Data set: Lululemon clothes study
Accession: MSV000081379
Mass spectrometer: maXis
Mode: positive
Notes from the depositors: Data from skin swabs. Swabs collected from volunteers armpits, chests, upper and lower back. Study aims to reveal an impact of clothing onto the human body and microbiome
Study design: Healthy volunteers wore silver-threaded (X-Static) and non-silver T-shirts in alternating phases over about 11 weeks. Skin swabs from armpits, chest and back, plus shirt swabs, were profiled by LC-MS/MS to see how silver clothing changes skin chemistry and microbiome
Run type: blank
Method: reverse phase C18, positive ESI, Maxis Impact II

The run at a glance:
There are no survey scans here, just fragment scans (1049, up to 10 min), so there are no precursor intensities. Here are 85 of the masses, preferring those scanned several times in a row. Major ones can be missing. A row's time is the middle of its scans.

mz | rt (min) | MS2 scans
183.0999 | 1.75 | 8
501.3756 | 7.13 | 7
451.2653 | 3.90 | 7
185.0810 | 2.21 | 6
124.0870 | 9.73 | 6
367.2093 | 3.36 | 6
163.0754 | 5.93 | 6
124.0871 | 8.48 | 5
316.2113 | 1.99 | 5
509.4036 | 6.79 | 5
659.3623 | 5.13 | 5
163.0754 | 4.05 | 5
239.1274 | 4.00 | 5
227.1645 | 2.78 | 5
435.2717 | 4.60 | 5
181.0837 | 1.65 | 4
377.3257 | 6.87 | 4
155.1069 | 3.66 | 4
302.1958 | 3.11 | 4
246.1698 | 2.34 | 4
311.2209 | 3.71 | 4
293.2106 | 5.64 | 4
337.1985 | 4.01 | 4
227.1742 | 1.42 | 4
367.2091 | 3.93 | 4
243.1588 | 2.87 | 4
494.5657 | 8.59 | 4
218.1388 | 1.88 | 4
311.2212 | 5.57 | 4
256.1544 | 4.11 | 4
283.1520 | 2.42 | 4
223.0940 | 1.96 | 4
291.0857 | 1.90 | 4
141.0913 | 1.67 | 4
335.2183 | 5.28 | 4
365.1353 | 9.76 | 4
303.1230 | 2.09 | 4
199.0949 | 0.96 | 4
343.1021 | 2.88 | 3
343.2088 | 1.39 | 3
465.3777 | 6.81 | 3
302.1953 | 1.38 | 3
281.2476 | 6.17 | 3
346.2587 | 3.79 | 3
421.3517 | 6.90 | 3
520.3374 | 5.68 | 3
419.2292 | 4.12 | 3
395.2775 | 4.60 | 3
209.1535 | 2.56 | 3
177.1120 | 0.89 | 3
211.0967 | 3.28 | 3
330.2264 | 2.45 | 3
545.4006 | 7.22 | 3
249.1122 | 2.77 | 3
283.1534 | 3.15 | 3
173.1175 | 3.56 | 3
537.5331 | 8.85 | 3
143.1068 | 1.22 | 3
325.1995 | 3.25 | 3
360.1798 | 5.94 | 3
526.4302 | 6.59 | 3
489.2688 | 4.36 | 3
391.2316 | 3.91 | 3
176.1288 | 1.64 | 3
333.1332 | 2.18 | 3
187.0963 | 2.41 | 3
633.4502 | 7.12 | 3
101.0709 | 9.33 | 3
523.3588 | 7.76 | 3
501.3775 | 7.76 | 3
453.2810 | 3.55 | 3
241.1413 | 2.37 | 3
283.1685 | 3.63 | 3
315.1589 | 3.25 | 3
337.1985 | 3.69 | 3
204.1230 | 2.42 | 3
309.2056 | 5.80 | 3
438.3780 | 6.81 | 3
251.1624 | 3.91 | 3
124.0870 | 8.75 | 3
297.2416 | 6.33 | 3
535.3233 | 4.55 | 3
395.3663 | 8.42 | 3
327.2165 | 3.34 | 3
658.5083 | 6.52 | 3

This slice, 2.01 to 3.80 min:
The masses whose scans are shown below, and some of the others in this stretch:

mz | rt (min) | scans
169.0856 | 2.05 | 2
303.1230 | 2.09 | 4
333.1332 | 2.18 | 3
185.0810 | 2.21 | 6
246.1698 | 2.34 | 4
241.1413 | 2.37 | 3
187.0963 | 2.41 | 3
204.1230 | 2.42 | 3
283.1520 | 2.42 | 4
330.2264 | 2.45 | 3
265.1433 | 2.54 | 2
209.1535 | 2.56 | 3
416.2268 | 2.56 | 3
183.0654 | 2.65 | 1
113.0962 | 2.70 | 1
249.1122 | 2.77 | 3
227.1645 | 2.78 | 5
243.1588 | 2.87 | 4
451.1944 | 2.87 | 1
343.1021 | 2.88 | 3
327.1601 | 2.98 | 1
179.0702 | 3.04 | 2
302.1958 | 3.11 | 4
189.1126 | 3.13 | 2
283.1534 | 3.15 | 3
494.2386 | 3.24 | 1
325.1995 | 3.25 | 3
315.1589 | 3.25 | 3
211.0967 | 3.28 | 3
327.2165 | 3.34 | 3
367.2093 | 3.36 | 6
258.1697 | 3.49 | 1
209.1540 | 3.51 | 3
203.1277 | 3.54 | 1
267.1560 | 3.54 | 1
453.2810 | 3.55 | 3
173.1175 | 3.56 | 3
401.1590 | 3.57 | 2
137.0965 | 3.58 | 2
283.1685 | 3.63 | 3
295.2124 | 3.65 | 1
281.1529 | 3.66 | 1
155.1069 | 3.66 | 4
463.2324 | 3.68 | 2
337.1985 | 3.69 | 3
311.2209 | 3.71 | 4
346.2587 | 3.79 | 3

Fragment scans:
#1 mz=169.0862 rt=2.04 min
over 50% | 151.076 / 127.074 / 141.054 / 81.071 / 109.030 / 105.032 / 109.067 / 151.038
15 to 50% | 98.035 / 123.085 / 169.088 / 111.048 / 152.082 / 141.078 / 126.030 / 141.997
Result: Composition C9H13O3+; not identified further. Confidence 0.95.
Candidates for C9H12O3 [M+H]+, with the chance of each: 5-acetyl-3,6-dimethyl-2,3-dihydropyran-4-one, CC(=O)C1=C(C)OCC(C)C1=O, p=0.09; 3-methyl-2-(3-oxobutyl)-2H-furan-5-one, CC(=O)CCC1OC(=O)C=C1C, p=0.09; Salinilactone E, CC(C)C(=O)C12CC1COC2=O, p=0.09; 3-acetyl-4-ethenyl-5-methyloxolan-2-one, C=CC1C(C)OC(=O)C1C(C)=O, p=0.07; other, p=0.66
Peak assignments: m/z 81.071 C6H9+ (C3H4O3 lost); m/z 109.067 C7H9O+ (C2H4O2 lost); m/z 127.074 C7H11O2+ (C2H2O lost); m/z 141.054 C7H9O3+ (C2H4 lost); m/z 151.076 C9H11O2+ (H2O lost)

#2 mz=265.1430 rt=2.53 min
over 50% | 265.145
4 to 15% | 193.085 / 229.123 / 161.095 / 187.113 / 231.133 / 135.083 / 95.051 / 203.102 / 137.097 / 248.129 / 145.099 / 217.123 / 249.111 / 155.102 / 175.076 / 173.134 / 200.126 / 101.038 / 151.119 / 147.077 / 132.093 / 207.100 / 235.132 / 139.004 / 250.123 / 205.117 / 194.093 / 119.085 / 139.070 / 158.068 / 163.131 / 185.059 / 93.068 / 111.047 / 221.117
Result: Composition C15H21O4+; not identified further. Confidence 0.99.
Peak assignments: m/z 93.068 C7H9+; m/z 95.051 C6H7O+; m/z 101.038 C8H5+; m/z 119.085 C9H11+; m/z 137.097 C9H13O+; m/z 161.095 C11H13O+; m/z 173.134 C13H17+ (C2H4O4 lost); m/z 175.076 C11H11O2+ (C4H10O2 lost); m/z 185.059 C12H9O2+; m/z 187.113 C13H15O+ (C2H6O3 lost); m/z 193.085 C11H13O3+ (C4H8O lost); m/z 207.100 C12H15O3+ (C3H6O lost); m/z 217.123 C14H17O2+ (CH4O2 lost); m/z 221.117 C13H17O3+ (C2H4O lost); m/z 229.123 C15H17O2+ (2 H2O lost); m/z 235.132 C14H19O3+ (CH2O lost); m/z 249.111 C14H17O4+ (CH4 lost); m/z 265.145 C15H21O4+ precursor

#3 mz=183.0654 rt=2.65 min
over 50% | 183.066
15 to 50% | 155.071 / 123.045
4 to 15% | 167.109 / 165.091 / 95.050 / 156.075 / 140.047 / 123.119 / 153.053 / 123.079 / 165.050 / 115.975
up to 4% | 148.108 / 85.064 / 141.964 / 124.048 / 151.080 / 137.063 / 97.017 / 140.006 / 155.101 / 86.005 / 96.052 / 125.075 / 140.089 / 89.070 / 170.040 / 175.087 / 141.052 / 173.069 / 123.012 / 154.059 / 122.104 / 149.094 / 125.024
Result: Ion C9H11O4+, likely [M+H]+ of C9H10O4; structure open. Confidence 0.91.
Candidates for C9H10O4 [M+H]+, with the chance of each: Syringaldehyde, COc1cc(C=O)cc(OC)c1O, p=0.24; 2-hydroxy-4,6-dimethoxybenzaldehyde, COc1cc(O)c(C=O)c(OC)c1, p=0.14; 4,5-dihydroxy-3-methoxy-2-methylbenzaldehyde, COc1c(C)c(C=O)cc(O)c1O, p=0.14; 5-hydroxy-2,4-dimethoxybenzaldehyde, COc1cc(OC)c(C=O)cc1O, p=0.04; other, p=0.44
Peak assignments: m/z 85.064 C5H9O+ (C4H2O3 lost); m/z 95.050 C6H7O+ (C3H4O3 lost); m/z 123.045 C7H7O2+ (C2H4O2 lost); m/z 125.024 C6H5O3+ (C3H6O lost); m/z 153.053 C8H9O3+ (CH2O lost); m/z 155.071 C8H11O3+ (CO lost); m/z 183.066 C9H11O4+ precursor

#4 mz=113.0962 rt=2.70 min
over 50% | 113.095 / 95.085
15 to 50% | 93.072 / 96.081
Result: Ion C7H13O+, likely [M+H]+ of C7H12O; structure open. Confidence 0.97. Class: Organooxygen compounds.
Candidates for C7H12O [M+H]+, with the chance of each: 2-methylcyclohexanone, CC1CCCCC1=O, p=0.33; 4-Heptenal, CCC=CCCC=O, p=0.05; 5-Methyl-5-hexen-2-one, C=C(C)CCC(C)=O, p=0.05; 5-Hepten-2-one, CC=CCCC(C)=O, p=0.05; 4-methylcyclohexanone, CC1CCC(=O)CC1, p=0.04; other, p=0.48
Peak assignments: m/z 95.085 C7H11+ (H2O lost); m/z 113.095 C7H13O+ precursor

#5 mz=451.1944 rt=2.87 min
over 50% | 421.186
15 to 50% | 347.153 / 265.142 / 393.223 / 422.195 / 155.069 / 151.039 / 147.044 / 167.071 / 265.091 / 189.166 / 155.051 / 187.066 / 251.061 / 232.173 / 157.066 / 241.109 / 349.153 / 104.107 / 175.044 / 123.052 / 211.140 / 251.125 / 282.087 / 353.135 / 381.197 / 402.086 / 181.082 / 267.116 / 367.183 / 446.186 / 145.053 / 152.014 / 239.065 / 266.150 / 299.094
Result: Precursor loses CH2O to 421.186. Small ions: 104.107 C5H14NO+. Often a marker: 104.107 (choline); isomers are possible.

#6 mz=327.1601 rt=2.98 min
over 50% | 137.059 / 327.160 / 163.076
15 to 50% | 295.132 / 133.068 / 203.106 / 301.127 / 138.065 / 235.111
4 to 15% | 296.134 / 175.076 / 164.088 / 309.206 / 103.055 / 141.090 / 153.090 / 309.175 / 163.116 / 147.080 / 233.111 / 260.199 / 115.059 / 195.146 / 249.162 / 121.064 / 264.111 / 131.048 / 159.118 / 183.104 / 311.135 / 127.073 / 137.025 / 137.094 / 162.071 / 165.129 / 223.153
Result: Composition C20H23O4+; not identified further. Confidence 0.99.
Candidates for C20H26O6 [M+H-2H2O]+, with the chance of each: Secoisolariciresinol, COc1cc(CC(CO)C(CO)Cc2ccc(O)c(OC)c2)ccc1O, p=0.24; other, p=0.76
Peak assignments: m/z 103.055 C8H7+; m/z 121.064 C8H9O+; m/z 131.048 C9H7O+; m/z 137.059 C8H9O2+; m/z 141.090 C8H13O2+; m/z 147.080 C10H11O+; m/z 153.090 C9H13O2+; m/z 159.118 C12H15+; m/z 163.076 C10H11O2+; m/z 165.129 C11H17O+; m/z 175.076 C11H11O2+; m/z 183.104 C10H15O3+; m/z 203.106 C13H15O2+; m/z 235.111 C17H15O+ (C3H8O3 lost); m/z 249.162 C19H21+ (CH2O4 lost); m/z 295.132 C19H19O3+ (CH4O lost); m/z 327.160 C20H23O4+ precursor

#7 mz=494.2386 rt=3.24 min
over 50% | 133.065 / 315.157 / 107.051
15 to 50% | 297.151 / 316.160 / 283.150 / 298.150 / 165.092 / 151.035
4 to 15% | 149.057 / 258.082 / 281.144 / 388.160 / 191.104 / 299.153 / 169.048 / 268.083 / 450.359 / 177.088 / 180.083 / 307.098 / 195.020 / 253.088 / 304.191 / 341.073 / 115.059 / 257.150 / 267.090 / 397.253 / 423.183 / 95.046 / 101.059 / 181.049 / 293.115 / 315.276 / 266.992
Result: Composition C25H36NO9+; not identified further. Confidence 0.94.
Peak assignments: m/z 101.059 C5H9O2+; m/z 107.051 C7H7O+; m/z 133.065 C9H9O+; m/z 165.092 C10H13O2+; m/z 169.048 C8H9O4+; m/z 181.049 C9H9O4+; m/z 191.104 C12H15O2+; m/z 253.088 C16H13O3+; m/z 258.082 C7H16NO9+; m/z 268.083 C12H14NO6+; m/z 283.150 C22H19+; m/z 297.151 C19H21O3+; m/z 298.150 C11H24NO8+; m/z 304.191 C18H26NO3+; m/z 315.157 C19H23O4+; m/z 388.160 C17H26NO9+; m/z 423.183 C25H27O6+

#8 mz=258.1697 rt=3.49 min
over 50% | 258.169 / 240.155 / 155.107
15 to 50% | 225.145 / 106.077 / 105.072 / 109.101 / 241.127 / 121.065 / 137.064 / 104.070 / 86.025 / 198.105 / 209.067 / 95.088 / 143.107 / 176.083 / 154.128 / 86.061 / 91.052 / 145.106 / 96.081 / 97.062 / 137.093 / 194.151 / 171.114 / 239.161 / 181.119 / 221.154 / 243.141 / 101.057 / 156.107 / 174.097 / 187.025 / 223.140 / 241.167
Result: Tentative composition C13H24NO4+. A better scan would help confirm this. Some main peaks are unassigned, so the spectrum may be mixed.

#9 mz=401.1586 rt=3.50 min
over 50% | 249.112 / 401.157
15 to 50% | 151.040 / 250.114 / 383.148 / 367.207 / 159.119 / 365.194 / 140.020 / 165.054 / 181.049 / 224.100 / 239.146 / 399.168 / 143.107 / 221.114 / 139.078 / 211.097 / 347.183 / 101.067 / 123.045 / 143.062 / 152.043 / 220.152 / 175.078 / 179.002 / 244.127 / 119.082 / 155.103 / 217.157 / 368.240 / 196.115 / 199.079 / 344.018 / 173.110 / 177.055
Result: Tentative composition C22H25O7+. Some main peaks are unassigned, so the spectrum may be mixed.

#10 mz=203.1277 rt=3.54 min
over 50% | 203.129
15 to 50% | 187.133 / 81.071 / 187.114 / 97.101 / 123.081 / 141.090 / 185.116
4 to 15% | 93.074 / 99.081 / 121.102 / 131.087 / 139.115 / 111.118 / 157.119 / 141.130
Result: Ion C10H19O4+, likely [M+H]+ of C10H18O4; structure open. Confidence 0.81.
Peak assignments: m/z 81.071 C6H9+; m/z 97.101 C7H13+; m/z 99.081 C6H11O+; m/z 111.118 C8H15+ (C2H4O4 lost); m/z 121.102 C9H13+; m/z 123.081 C8H11O+; m/z 131.087 C10H11+; m/z 141.090 C8H13O2+ (C2H6O2 lost); m/z 185.116 C10H17O3+ (H2O lost); m/z 203.129 C10H19O4+ precursor

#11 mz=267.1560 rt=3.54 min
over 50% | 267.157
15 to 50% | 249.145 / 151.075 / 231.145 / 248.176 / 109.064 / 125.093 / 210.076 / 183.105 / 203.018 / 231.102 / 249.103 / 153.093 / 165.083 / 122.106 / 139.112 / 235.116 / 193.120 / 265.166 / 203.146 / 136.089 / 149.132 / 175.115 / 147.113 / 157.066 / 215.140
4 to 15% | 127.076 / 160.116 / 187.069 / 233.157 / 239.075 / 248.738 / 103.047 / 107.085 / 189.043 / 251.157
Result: Tentative composition C15H23O4+. A better scan would help confirm this. Some main peaks are unassigned, so the spectrum may be mixed.

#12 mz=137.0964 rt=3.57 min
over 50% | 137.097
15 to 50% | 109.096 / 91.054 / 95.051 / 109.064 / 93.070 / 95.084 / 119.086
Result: Composition C9H13O+; not identified further. Confidence 1.00.
Peak assignments: m/z 91.054 C7H7+ (C2H6O lost); m/z 93.070 C7H9+ (C2H4O lost); m/z 95.084 C7H11+ (C2H2O lost); m/z 109.064 C7H9O+ (C2H4 lost); m/z 119.086 C9H11+ (H2O lost); m/z 137.097 C9H13O+ precursor

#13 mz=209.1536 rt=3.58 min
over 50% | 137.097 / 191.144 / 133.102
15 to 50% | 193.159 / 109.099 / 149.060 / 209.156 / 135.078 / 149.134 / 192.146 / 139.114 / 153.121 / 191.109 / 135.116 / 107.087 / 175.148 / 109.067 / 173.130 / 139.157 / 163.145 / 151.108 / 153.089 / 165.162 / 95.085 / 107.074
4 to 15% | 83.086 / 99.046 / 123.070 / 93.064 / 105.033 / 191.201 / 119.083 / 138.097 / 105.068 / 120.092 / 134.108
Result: Composition C13H21O2+; not identified further. A better scan would help confirm this.

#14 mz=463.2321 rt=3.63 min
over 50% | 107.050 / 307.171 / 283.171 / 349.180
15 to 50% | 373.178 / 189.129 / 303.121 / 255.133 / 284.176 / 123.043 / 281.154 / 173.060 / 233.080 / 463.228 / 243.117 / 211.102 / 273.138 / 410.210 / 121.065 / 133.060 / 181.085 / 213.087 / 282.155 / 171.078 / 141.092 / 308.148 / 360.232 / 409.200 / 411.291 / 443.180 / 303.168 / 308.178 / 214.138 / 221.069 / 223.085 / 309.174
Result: [M+H]+ of C25H34O8; a weak lead is OCC1OC(OC(CCCCc2ccc(O)cc2)CCc2ccc(O)cc2)C(O)C(O)C1O or something close to it. Confidence 0.57.
Candidates for C25H34O8 [M+H]+, with the chance of each: OCC1OC(OC(CCCCc2ccc(O)cc2)CCc2ccc(O)cc2)C(O)C(O)C1O, p=0.13; OCC1OC(Oc2ccc(CCCCC(O)CCc3ccc(O)cc3)cc2)C(O)C(O)C1O, p=0.07; other, p=0.80
Peak assignments: m/z 107.050 C7H7O+; m/z 121.065 C8H9O+; m/z 123.043 C7H7O2+; m/z 141.092 C8H13O2+; m/z 173.060 C11H9O2+; m/z 181.085 C10H13O3+; m/z 189.129 C13H17O+; m/z 233.080 C13H13O4+; m/z 243.117 C19H15+; m/z 281.154 C19H21O2+; m/z 283.171 C19H23O2+; m/z 303.121 C17H19O5+; m/z 349.180 C23H25O3+; m/z 373.178 C25H25O3+; m/z 409.200 C25H29O5+ (3 H2O lost); m/z 463.228 C25H35O8+ precursor

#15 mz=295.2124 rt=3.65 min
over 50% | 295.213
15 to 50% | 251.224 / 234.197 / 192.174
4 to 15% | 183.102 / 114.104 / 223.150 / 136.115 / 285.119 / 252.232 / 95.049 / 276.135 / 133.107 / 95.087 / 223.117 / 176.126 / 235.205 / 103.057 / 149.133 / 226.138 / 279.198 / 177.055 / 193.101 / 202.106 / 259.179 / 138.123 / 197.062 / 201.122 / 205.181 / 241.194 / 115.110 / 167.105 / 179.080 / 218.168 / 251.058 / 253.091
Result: Precursor loses CO2 to 251.224. Small ions: 95.087 C7H11+.

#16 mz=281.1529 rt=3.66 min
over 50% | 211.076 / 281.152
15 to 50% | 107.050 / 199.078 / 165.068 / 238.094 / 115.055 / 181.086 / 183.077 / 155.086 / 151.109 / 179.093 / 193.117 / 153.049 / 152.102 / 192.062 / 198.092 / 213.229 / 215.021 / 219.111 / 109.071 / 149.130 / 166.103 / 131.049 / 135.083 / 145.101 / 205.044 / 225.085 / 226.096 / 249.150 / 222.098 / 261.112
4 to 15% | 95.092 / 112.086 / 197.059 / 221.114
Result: Tentative composition C19H21O2+. Some main peaks are unassigned, so the spectrum may be mixed.

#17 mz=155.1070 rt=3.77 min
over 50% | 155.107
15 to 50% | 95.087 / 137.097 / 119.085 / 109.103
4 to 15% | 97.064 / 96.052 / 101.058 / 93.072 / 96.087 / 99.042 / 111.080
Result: Composition C9H15O2+; not identified further. A better scan would help confirm this. Confidence 0.97.
Peak assignments: m/z 93.072 C7H9+ (C2H6O2 lost); m/z 95.087 C7H11+ (C2H4O2 lost); m/z 97.064 C6H9O+ (C3H6O lost); m/z 101.058 C5H9O2+ (C4H6 lost); m/z 109.103 C8H13+ (CH2O2 lost); m/z 111.080 C7H11O+ (C2H4O lost); m/z 119.085 C9H11+ (2 H2O lost); m/z 137.097 C9H13O+ (H2O lost); m/z 155.107 C9H15O2+ precursor

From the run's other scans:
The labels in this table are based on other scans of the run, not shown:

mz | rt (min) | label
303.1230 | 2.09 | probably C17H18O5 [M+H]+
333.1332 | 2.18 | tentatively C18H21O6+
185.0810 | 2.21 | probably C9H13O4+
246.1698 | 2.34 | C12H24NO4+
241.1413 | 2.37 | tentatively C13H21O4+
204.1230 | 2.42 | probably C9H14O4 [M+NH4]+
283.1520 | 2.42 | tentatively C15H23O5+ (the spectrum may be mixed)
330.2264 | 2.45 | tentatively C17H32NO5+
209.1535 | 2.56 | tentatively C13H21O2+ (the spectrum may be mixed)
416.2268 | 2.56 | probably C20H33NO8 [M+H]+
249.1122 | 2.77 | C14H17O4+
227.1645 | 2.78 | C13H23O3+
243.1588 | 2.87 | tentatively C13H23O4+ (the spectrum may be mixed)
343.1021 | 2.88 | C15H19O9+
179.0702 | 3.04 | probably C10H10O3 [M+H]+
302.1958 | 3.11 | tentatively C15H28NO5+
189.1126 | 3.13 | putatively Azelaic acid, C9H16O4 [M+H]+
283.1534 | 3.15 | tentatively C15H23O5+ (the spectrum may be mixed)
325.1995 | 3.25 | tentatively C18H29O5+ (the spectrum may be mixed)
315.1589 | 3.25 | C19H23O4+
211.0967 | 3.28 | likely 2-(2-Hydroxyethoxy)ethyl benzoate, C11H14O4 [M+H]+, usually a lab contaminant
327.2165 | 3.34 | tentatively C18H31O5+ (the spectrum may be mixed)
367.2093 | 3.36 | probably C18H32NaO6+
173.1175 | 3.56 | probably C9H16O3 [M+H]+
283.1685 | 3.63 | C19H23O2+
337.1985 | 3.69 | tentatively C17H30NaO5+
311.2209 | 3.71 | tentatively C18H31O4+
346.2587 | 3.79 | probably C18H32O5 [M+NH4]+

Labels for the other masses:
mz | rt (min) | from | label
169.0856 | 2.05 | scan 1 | C9H13O3+
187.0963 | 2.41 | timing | probably [M+H]+ of the molecule that gives 204.1230 (C9H14O4)
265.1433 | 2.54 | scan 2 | C15H21O4+
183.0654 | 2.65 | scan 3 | probably C9H10O4 [M+H]+
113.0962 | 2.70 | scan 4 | probably C7H12O [M+H]+
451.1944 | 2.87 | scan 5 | not assigned
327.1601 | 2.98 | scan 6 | C20H23O4+
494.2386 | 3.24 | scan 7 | C25H36NO9+
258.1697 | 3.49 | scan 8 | tentatively C13H24NO4+ (the spectrum may be mixed)
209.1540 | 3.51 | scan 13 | probably C13H21O2+
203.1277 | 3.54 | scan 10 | probably C10H18O4 [M+H]+
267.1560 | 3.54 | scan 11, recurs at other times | tentatively C15H23O4+ (the spectrum may be mixed) (perhaps background, or a peak's tail)
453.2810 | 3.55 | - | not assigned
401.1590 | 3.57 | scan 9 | tentatively C22H25O7+ (the spectrum may be mixed)
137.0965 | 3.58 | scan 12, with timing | probably [M+H-2H2O]+ of the molecule that gives 173.1175 (C9H16O3)
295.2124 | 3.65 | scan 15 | not assigned
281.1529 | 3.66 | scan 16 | tentatively C19H21O2+ (the spectrum may be mixed)
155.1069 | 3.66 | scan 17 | probably C9H15O2+
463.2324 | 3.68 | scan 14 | tentatively OCC1OC(OC(CCCCc2ccc(O)cc2)CCc2ccc(O)cc2)C(O)C(O)C1O or an isomer, C25H34O8 [M+H]+

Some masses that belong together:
- At 2.42 min, 2 masses probably come from one molecule, C9H14O4: 204.1230 [M+NH4]+ and 187.0963 [M+H]+.
- At 3.56 min, 2 masses probably come from one molecule, C9H16O3: 173.1175 [M+H]+ and 137.0965 [M+H-2H2O]+.